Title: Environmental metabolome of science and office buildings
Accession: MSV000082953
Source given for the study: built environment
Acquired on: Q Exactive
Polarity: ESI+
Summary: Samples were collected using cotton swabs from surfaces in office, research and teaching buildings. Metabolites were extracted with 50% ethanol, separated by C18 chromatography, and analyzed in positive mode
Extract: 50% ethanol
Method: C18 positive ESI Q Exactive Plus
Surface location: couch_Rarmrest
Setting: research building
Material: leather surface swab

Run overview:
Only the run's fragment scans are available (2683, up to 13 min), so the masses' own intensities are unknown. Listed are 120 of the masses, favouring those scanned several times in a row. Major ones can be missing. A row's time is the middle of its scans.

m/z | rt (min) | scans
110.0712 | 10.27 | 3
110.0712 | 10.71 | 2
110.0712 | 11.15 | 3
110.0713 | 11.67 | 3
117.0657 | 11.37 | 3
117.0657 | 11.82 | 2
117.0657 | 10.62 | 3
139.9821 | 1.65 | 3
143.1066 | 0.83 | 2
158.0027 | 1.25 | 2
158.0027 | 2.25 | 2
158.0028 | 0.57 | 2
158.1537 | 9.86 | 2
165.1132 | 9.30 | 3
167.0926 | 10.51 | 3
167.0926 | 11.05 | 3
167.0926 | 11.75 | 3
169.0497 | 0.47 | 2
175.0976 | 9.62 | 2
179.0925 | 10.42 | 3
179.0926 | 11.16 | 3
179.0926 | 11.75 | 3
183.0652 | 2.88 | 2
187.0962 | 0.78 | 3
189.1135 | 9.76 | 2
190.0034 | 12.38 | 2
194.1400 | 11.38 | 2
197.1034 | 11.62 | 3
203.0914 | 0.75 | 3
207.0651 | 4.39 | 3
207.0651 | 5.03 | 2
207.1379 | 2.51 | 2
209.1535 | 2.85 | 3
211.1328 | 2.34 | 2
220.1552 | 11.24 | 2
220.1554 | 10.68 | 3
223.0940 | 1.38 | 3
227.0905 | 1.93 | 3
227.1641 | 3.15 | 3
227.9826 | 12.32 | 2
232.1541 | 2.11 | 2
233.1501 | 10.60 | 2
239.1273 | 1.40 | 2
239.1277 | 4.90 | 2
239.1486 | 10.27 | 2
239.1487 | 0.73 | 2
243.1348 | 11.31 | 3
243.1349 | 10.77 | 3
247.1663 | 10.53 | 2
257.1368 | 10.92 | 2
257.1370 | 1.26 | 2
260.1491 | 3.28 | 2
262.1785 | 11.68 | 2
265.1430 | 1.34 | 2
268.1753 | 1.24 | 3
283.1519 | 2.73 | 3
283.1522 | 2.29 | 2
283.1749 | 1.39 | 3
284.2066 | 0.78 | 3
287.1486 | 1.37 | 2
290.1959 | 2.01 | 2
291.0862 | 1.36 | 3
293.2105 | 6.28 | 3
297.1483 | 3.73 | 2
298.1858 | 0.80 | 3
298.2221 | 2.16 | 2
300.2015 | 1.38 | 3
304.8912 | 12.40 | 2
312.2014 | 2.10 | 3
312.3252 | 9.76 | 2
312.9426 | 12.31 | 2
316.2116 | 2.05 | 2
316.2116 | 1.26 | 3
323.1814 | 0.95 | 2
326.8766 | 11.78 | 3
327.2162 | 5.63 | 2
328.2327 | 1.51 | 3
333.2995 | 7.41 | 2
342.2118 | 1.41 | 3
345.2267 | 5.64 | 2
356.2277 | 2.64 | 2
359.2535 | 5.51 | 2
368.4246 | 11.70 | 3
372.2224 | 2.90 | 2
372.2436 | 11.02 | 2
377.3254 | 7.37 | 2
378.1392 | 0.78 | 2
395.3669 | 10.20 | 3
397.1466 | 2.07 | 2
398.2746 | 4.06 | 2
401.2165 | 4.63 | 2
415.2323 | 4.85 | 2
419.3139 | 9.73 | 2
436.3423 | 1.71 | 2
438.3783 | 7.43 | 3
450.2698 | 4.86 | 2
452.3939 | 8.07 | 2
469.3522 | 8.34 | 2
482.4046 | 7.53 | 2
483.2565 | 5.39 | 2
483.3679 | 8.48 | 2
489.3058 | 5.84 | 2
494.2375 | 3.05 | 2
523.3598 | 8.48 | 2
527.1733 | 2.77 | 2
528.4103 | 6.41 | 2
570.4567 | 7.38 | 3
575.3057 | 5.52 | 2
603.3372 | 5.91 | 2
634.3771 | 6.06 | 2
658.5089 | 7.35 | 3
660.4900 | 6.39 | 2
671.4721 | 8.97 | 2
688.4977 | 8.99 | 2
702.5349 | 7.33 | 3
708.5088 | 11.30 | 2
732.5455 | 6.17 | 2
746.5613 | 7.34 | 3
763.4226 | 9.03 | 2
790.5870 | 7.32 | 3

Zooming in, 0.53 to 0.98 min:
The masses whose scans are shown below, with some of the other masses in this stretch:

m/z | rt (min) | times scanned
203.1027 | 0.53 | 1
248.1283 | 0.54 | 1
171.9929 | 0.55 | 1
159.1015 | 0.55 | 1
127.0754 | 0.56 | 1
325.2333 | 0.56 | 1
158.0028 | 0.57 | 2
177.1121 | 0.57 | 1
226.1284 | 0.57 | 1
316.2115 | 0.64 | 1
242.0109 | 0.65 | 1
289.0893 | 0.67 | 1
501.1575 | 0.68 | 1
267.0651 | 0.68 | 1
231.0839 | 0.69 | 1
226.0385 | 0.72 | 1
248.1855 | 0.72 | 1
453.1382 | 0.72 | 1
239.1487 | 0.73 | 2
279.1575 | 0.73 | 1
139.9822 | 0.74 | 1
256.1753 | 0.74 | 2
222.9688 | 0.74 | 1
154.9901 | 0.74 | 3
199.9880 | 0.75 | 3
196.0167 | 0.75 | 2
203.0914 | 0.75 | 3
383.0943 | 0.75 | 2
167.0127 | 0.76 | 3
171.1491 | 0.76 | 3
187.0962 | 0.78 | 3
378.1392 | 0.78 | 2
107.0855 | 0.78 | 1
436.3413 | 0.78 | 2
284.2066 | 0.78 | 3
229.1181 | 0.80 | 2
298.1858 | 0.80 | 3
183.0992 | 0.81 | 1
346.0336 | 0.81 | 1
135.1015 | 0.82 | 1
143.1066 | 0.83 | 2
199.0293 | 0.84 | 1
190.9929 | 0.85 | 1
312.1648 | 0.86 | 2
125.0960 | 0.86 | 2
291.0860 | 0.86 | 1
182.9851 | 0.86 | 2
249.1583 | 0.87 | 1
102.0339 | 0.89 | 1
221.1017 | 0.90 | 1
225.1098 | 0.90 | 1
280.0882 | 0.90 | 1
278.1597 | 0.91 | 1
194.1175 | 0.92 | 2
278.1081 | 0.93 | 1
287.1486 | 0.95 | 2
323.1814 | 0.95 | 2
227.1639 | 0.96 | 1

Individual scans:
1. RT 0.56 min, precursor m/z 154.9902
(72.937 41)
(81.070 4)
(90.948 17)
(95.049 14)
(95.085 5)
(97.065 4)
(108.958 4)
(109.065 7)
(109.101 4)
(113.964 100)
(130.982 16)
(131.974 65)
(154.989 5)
Reads as inorganic or metal-containing ion. Confidence 0.80.

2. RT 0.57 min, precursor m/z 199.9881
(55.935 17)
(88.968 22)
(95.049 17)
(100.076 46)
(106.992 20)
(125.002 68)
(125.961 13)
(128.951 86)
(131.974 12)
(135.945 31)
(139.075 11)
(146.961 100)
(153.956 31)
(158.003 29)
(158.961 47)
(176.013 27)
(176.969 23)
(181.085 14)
Likely iron adduct ion: FeC5H8N2O3+. Confidence 0.95.

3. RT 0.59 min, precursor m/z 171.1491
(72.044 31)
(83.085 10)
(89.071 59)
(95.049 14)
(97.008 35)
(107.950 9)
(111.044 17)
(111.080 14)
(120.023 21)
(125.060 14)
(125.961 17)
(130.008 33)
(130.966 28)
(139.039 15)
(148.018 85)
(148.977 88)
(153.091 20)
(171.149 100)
Composition C9H19N2O+; not identified further. This scan alone may not settle the call. Some main peaks are unassigned, so the spectrum may be mixed.

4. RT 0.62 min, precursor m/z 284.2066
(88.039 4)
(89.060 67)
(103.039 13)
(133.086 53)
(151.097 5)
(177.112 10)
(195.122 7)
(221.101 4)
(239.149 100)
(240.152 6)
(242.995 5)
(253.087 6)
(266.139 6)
[M+NH4]+ of C12H26O6; best candidate, uncertain: 3,6,9,12,15-Pentaoxaheptadecan-1-ol, CCOCCOCCOCCOCCOCCO. Confidence 0.53.
Fragment ions: 239.149: C10H23O6+ (loss of C2H7N); 195.122: C8H19O5+ (loss of C4H11NO); 151.097: C6H15O4+; 133.086: C6H13O3+; 103.039: C4H7O3+; 89.060: C4H9O2+
Ranked candidates for C12H26O6 [M+NH4]+: 3,6,9,12,15-Pentaoxaheptadecan-1-ol, CCOCCOCCOCCOCCOCCO (53%); none of these (47%)

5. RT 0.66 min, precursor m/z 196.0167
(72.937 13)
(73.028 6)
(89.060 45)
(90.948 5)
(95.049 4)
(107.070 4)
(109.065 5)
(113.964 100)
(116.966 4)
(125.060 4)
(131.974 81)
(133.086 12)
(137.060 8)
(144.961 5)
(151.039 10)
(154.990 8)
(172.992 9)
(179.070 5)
Reads as metal adduct ion. Confidence 0.68.

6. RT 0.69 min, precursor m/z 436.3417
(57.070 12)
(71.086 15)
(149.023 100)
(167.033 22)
Likely formula C26H42O4 ([M+NH4]+, ion C26H46NO4+). Confidence 0.93.
Fragment ions: 167.033: C8H7O4+; 149.023: C8H5O3+; 71.086: C5H11+; 57.070: C4H9+
Ranked candidates for C26H42O4 [M+NH4]+: Dinonyl phthalate, CCCCCCCCCOC(=O)c1ccccc1C(=O)OCCCCCCCCC (11%); Octyl decyl phthalate, CCCCCCCCCCOC(=O)c1ccccc1C(=O)OCCCCCCCC (5%); 1-O-heptyl 2-O-undecyl benzene-1,2-dicarboxylate, CCCCCCCCCCCOC(=O)c1ccccc1C(=O)OCCCCCCC (4%); bis(2-ethylheptyl) benzene-1,2-dicarboxylate, CCCCCC(CC)COC(=O)c1ccccc1C(=O)OCC(CC)CCCCC (3%); none of these (77%)

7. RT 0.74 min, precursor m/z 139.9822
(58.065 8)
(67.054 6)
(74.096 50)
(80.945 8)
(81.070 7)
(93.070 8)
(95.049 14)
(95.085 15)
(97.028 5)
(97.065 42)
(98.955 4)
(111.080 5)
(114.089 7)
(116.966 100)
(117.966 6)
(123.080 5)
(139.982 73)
No confident match or formula.

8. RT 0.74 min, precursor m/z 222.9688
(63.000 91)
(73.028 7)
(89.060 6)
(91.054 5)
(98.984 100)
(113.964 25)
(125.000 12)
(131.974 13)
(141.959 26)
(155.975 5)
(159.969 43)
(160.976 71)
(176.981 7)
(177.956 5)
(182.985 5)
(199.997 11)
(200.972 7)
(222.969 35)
Bis(2-chloroethyl) phosphate, O=P(O)(OCCCl)OCCCl; C4H9Cl2O4P, [M+H]+. No standard was run. Confidence 0.94.
Ranked candidates for C4H9Cl2O4P [M+H]+: Bis(2-chloroethyl) phosphate, O=P(O)(OCCCl)OCCCl (94%); none of these (6%)

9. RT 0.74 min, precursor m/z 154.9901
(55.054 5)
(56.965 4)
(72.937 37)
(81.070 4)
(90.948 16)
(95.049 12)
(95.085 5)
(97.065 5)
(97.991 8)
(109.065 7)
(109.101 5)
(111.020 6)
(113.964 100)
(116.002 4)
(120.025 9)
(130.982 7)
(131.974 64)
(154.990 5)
Reads as inorganic or metal-containing ion. Confidence 0.80.

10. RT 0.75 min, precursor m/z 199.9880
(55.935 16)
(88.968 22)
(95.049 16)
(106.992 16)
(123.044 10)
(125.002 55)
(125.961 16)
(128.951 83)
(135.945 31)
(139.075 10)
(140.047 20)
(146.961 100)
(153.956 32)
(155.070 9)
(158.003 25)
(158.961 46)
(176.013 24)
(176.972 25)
Likely iron adduct ion: FeC5H8N2O3+. Confidence 0.95.

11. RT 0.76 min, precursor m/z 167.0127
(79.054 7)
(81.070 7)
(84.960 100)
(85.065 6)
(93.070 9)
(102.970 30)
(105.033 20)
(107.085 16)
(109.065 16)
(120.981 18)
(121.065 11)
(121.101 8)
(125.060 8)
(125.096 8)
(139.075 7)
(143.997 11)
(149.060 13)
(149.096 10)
Reads as inorganic or metal-containing ion. This scan alone may not settle the call. Confidence 0.78.

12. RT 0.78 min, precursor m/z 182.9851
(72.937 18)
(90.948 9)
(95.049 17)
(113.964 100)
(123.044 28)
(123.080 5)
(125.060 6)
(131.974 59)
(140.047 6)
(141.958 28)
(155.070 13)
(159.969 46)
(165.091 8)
Likely iron adduct ion: FeC5H7N2O2+. Confidence 0.88.

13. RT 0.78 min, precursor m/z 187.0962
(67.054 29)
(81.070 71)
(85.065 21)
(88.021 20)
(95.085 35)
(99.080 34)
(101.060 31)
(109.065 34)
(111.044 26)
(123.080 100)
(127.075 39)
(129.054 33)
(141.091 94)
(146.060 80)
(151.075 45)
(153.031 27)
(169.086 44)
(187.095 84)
Likely formula C9H14O4 ([M+H]+, ion C9H15O4+). Confidence 0.84.
Fragment ions: 187.095: C9H15O4+ (precursor); 169.086: C9H13O3+ (loss of H2O); 151.075: C9H11O2+ (loss of 2 H2O); 141.091: C8H13O2+ (loss of CH2O2); 129.054: C6H9O3+ (loss of C3H6O); 127.075: C7H11O2+ (loss of C2H4O2); 123.080: C8H11O+ (loss of CH2O2 + H2O); 111.044: C6H7O2+ (loss of C3H8O2); 109.065: C7H9O+ (loss of C2H6O3); 101.060: C5H9O2+ (loss of C4H6O2); 99.080: C6H11O+ (loss of C3H4O3); 95.085: C7H11+ (loss of C2H4O4); 85.065: C5H9O+; 81.070: C6H9+; 67.054: C5H7+

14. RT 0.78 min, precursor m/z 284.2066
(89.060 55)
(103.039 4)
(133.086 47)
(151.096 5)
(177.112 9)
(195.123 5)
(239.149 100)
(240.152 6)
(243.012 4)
[M+NH4]+ of C12H26O6; best candidate, uncertain: 3,6,9,12,15-Pentaoxaheptadecan-1-ol, CCOCCOCCOCCOCCOCCO. Confidence 0.54.
Fragment ions: 239.149: C10H23O6+ (loss of C2H7N); 195.123: C8H19O5+ (loss of C4H11NO); 151.096: C6H15O4+; 133.086: C6H13O3+; 103.039: C4H7O3+; 89.060: C4H9O2+
Ranked candidates for C12H26O6 [M+NH4]+: 3,6,9,12,15-Pentaoxaheptadecan-1-ol, CCOCCOCCOCCOCCOCCO (54%); none of these (46%)

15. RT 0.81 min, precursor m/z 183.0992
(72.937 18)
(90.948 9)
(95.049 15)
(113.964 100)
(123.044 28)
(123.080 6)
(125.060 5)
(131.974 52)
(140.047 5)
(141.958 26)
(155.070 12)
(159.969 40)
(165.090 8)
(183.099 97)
Best ion formula, uncertain: C6H11N6O+. This scan alone may not settle the call. Some main peaks are unassigned, so the spectrum may be mixed.

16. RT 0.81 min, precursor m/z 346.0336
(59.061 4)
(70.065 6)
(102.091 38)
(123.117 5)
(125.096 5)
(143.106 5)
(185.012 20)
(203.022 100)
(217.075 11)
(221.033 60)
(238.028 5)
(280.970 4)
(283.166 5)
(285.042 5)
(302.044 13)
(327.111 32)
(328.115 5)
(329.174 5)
Likely iron adduct ion: FeC12H18O8+. This scan alone may not settle the call. Confidence 0.83.

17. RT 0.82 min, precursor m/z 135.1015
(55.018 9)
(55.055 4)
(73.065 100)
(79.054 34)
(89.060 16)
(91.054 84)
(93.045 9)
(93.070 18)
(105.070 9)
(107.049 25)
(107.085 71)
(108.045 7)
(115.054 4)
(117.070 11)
Likely formula C6H14O3 ([M+H]+, ion C6H15O3+).

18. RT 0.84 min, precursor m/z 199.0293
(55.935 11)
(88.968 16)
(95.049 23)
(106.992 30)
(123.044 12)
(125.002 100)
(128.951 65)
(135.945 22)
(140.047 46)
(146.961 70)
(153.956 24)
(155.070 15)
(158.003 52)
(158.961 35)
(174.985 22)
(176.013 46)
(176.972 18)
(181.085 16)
Small ions: 123.044 C7H7O2+.

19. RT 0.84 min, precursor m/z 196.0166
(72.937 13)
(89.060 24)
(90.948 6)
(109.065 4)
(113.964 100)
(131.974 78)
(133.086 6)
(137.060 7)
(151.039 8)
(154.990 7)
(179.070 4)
Likely iron adduct ion: FeC6H10N3O+. Confidence 0.73.

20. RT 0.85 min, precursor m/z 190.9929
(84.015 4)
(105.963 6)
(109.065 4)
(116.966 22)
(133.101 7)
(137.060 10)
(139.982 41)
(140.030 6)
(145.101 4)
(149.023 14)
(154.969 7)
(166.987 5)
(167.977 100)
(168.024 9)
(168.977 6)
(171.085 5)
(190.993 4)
Reads as inorganic or metal-containing ion. Confidence 0.80.

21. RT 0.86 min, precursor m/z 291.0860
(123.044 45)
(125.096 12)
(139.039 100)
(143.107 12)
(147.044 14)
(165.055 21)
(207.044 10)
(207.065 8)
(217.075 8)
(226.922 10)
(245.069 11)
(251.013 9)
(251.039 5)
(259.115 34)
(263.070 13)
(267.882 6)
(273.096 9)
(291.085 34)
[M+H]+ of C15H14O6, probably epicatechin, Oc1cc(O)c2c(c1)OC(c1ccc(O)c(O)c1)C(O)C2. Confidence 0.77. Class: Flavonoids.
Fragment ions: 291.085: C15H15O6+ (precursor); 207.065: C11H11O4+ (loss of C4H4O2); 165.055: C9H9O3+; 147.044: C9H7O2+; 139.039: C7H7O3+; 123.044: C7H7O2+
Ranked candidates for C15H14O6 [M+H]+: epicatechin, Oc1cc(O)c2c(c1)OC(c1ccc(O)c(O)c1)C(O)C2 (77%); Oc1cc(O)c(CC2OC2c2ccc(O)c(O)c2)c(O)c1 (3%); none of these (20%)

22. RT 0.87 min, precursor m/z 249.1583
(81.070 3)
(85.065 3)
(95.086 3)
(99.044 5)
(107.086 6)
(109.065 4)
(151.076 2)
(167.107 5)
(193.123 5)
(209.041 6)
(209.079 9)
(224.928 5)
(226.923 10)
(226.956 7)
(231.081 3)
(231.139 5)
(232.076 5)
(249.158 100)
Small ions: 167.107 C10H15O2+, 151.076 C9H11O2+, 109.065 C7H9O+, 107.086 C8H11+, 99.044 C5H7O2+, 95.086 C7H11+, 85.065 C5H9O+, 81.070 C6H9+.

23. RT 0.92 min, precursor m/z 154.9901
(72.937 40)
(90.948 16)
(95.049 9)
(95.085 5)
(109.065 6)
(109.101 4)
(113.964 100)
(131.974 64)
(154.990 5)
Reads as inorganic or metal-containing ion. Confidence 0.80.

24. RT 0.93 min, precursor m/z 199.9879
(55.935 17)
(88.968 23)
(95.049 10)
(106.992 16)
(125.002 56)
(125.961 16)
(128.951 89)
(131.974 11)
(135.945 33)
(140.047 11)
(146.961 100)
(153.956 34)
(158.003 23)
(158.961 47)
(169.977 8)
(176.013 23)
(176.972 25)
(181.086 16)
Likely iron adduct ion: FeC5H8N2O3+. Confidence 0.95.

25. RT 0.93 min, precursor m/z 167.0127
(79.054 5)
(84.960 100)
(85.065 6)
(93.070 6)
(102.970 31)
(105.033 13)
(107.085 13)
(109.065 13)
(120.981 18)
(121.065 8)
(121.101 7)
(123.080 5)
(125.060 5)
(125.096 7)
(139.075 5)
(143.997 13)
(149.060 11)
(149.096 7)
Reads as inorganic or metal-containing ion. This scan alone may not settle the call. Confidence 0.78.

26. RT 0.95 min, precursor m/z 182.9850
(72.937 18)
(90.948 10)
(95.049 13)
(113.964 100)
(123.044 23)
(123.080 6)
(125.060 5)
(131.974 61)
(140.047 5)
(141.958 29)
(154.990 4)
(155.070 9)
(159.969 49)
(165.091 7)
Likely iron adduct ion: FeC5H7N2O2+. This scan alone may not settle the call. Confidence 0.92.

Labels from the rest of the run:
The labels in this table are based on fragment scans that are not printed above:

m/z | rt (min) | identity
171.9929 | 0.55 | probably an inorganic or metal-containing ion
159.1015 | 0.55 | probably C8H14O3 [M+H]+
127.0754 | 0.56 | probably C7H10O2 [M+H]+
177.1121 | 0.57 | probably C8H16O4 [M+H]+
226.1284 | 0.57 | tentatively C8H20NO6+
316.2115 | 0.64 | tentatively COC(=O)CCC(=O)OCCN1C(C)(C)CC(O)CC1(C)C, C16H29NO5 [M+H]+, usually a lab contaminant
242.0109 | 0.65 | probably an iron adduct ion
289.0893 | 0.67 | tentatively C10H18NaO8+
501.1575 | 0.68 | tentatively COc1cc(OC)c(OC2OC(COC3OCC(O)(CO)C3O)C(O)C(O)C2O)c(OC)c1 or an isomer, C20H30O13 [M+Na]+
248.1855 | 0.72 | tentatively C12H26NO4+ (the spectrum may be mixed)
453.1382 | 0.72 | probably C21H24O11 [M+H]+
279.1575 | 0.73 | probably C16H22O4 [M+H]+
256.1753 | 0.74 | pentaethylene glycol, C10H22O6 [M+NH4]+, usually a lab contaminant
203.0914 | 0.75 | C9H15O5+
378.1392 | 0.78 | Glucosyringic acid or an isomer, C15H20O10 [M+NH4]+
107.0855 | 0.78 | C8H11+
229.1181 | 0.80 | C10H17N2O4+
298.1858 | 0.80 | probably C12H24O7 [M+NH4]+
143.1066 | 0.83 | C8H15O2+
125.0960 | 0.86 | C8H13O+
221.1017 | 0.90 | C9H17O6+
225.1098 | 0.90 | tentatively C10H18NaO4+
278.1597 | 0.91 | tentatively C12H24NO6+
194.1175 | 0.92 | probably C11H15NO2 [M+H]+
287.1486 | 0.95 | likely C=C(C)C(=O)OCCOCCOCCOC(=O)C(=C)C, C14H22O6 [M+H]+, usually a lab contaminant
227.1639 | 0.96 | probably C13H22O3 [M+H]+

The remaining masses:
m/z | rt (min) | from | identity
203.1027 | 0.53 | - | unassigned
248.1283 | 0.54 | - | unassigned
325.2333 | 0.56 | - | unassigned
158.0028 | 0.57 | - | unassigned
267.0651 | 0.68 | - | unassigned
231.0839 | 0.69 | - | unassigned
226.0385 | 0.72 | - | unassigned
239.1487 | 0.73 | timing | probably [M+H]+ of the molecule that gives 256.1753 (pentaethylene glycol), usually a lab contaminant
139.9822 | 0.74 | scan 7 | unassigned
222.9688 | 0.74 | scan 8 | Bis(2-chloroethyl) phosphate, C4H9Cl2O4P [M+H]+, usually a lab contaminant
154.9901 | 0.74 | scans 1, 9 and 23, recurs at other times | probably an inorganic or metal-containing ion (perhaps background, or a peak's tail)
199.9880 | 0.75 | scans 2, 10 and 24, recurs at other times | probably an iron adduct ion (perhaps background, or a peak's tail)
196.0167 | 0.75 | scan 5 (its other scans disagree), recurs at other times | probably a metal adduct ion (perhaps background, or a peak's tail)
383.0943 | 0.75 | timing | probably [M+Na]+ of the molecule that gives 378.1392 (Glucosyringic acid or an isomer)
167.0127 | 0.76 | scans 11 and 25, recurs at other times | probably an inorganic or metal-containing ion (perhaps background, or a peak's tail)
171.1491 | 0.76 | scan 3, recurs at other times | probably C9H19N2O+ (the spectrum may be mixed) (perhaps background, or a peak's tail)
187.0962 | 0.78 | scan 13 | probably C9H14O4 [M+H]+
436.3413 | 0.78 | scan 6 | probably C26H42O4 [M+NH4]+
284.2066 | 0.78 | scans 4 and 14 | tentatively 3,6,9,12,15-Pentaoxaheptadecan-1-ol, C12H26O6 [M+NH4]+, usually a lab contaminant
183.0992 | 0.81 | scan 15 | tentatively C6H11N6O+ (the spectrum may be mixed)
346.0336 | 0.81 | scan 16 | probably an iron adduct ion
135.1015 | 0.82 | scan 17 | probably C6H14O3 [M+H]+
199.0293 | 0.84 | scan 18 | unassigned
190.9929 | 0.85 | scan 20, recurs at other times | probably an inorganic or metal-containing ion (perhaps background, or a peak's tail)
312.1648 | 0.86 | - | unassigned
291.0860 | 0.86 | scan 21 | likely epicatechin, C15H14O6 [M+H]+
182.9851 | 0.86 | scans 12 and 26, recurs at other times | probably an iron adduct ion (perhaps background, or a peak's tail)
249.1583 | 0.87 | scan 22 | unassigned
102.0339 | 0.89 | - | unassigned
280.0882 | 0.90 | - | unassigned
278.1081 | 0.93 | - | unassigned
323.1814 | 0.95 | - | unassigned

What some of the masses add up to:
- At 0.74 min, 2 masses probably come from one molecule, pentaethylene glycol (C10H22O6), usually a lab contaminant: 256.1753 [M+NH4]+ and 239.1487 [M+H]+.
- At 0.78 min, 2 masses probably come from one molecule, Glucosyringic acid or an isomer (C15H20O10): 378.1392 [M+NH4]+ and 383.0943 [M+Na]+.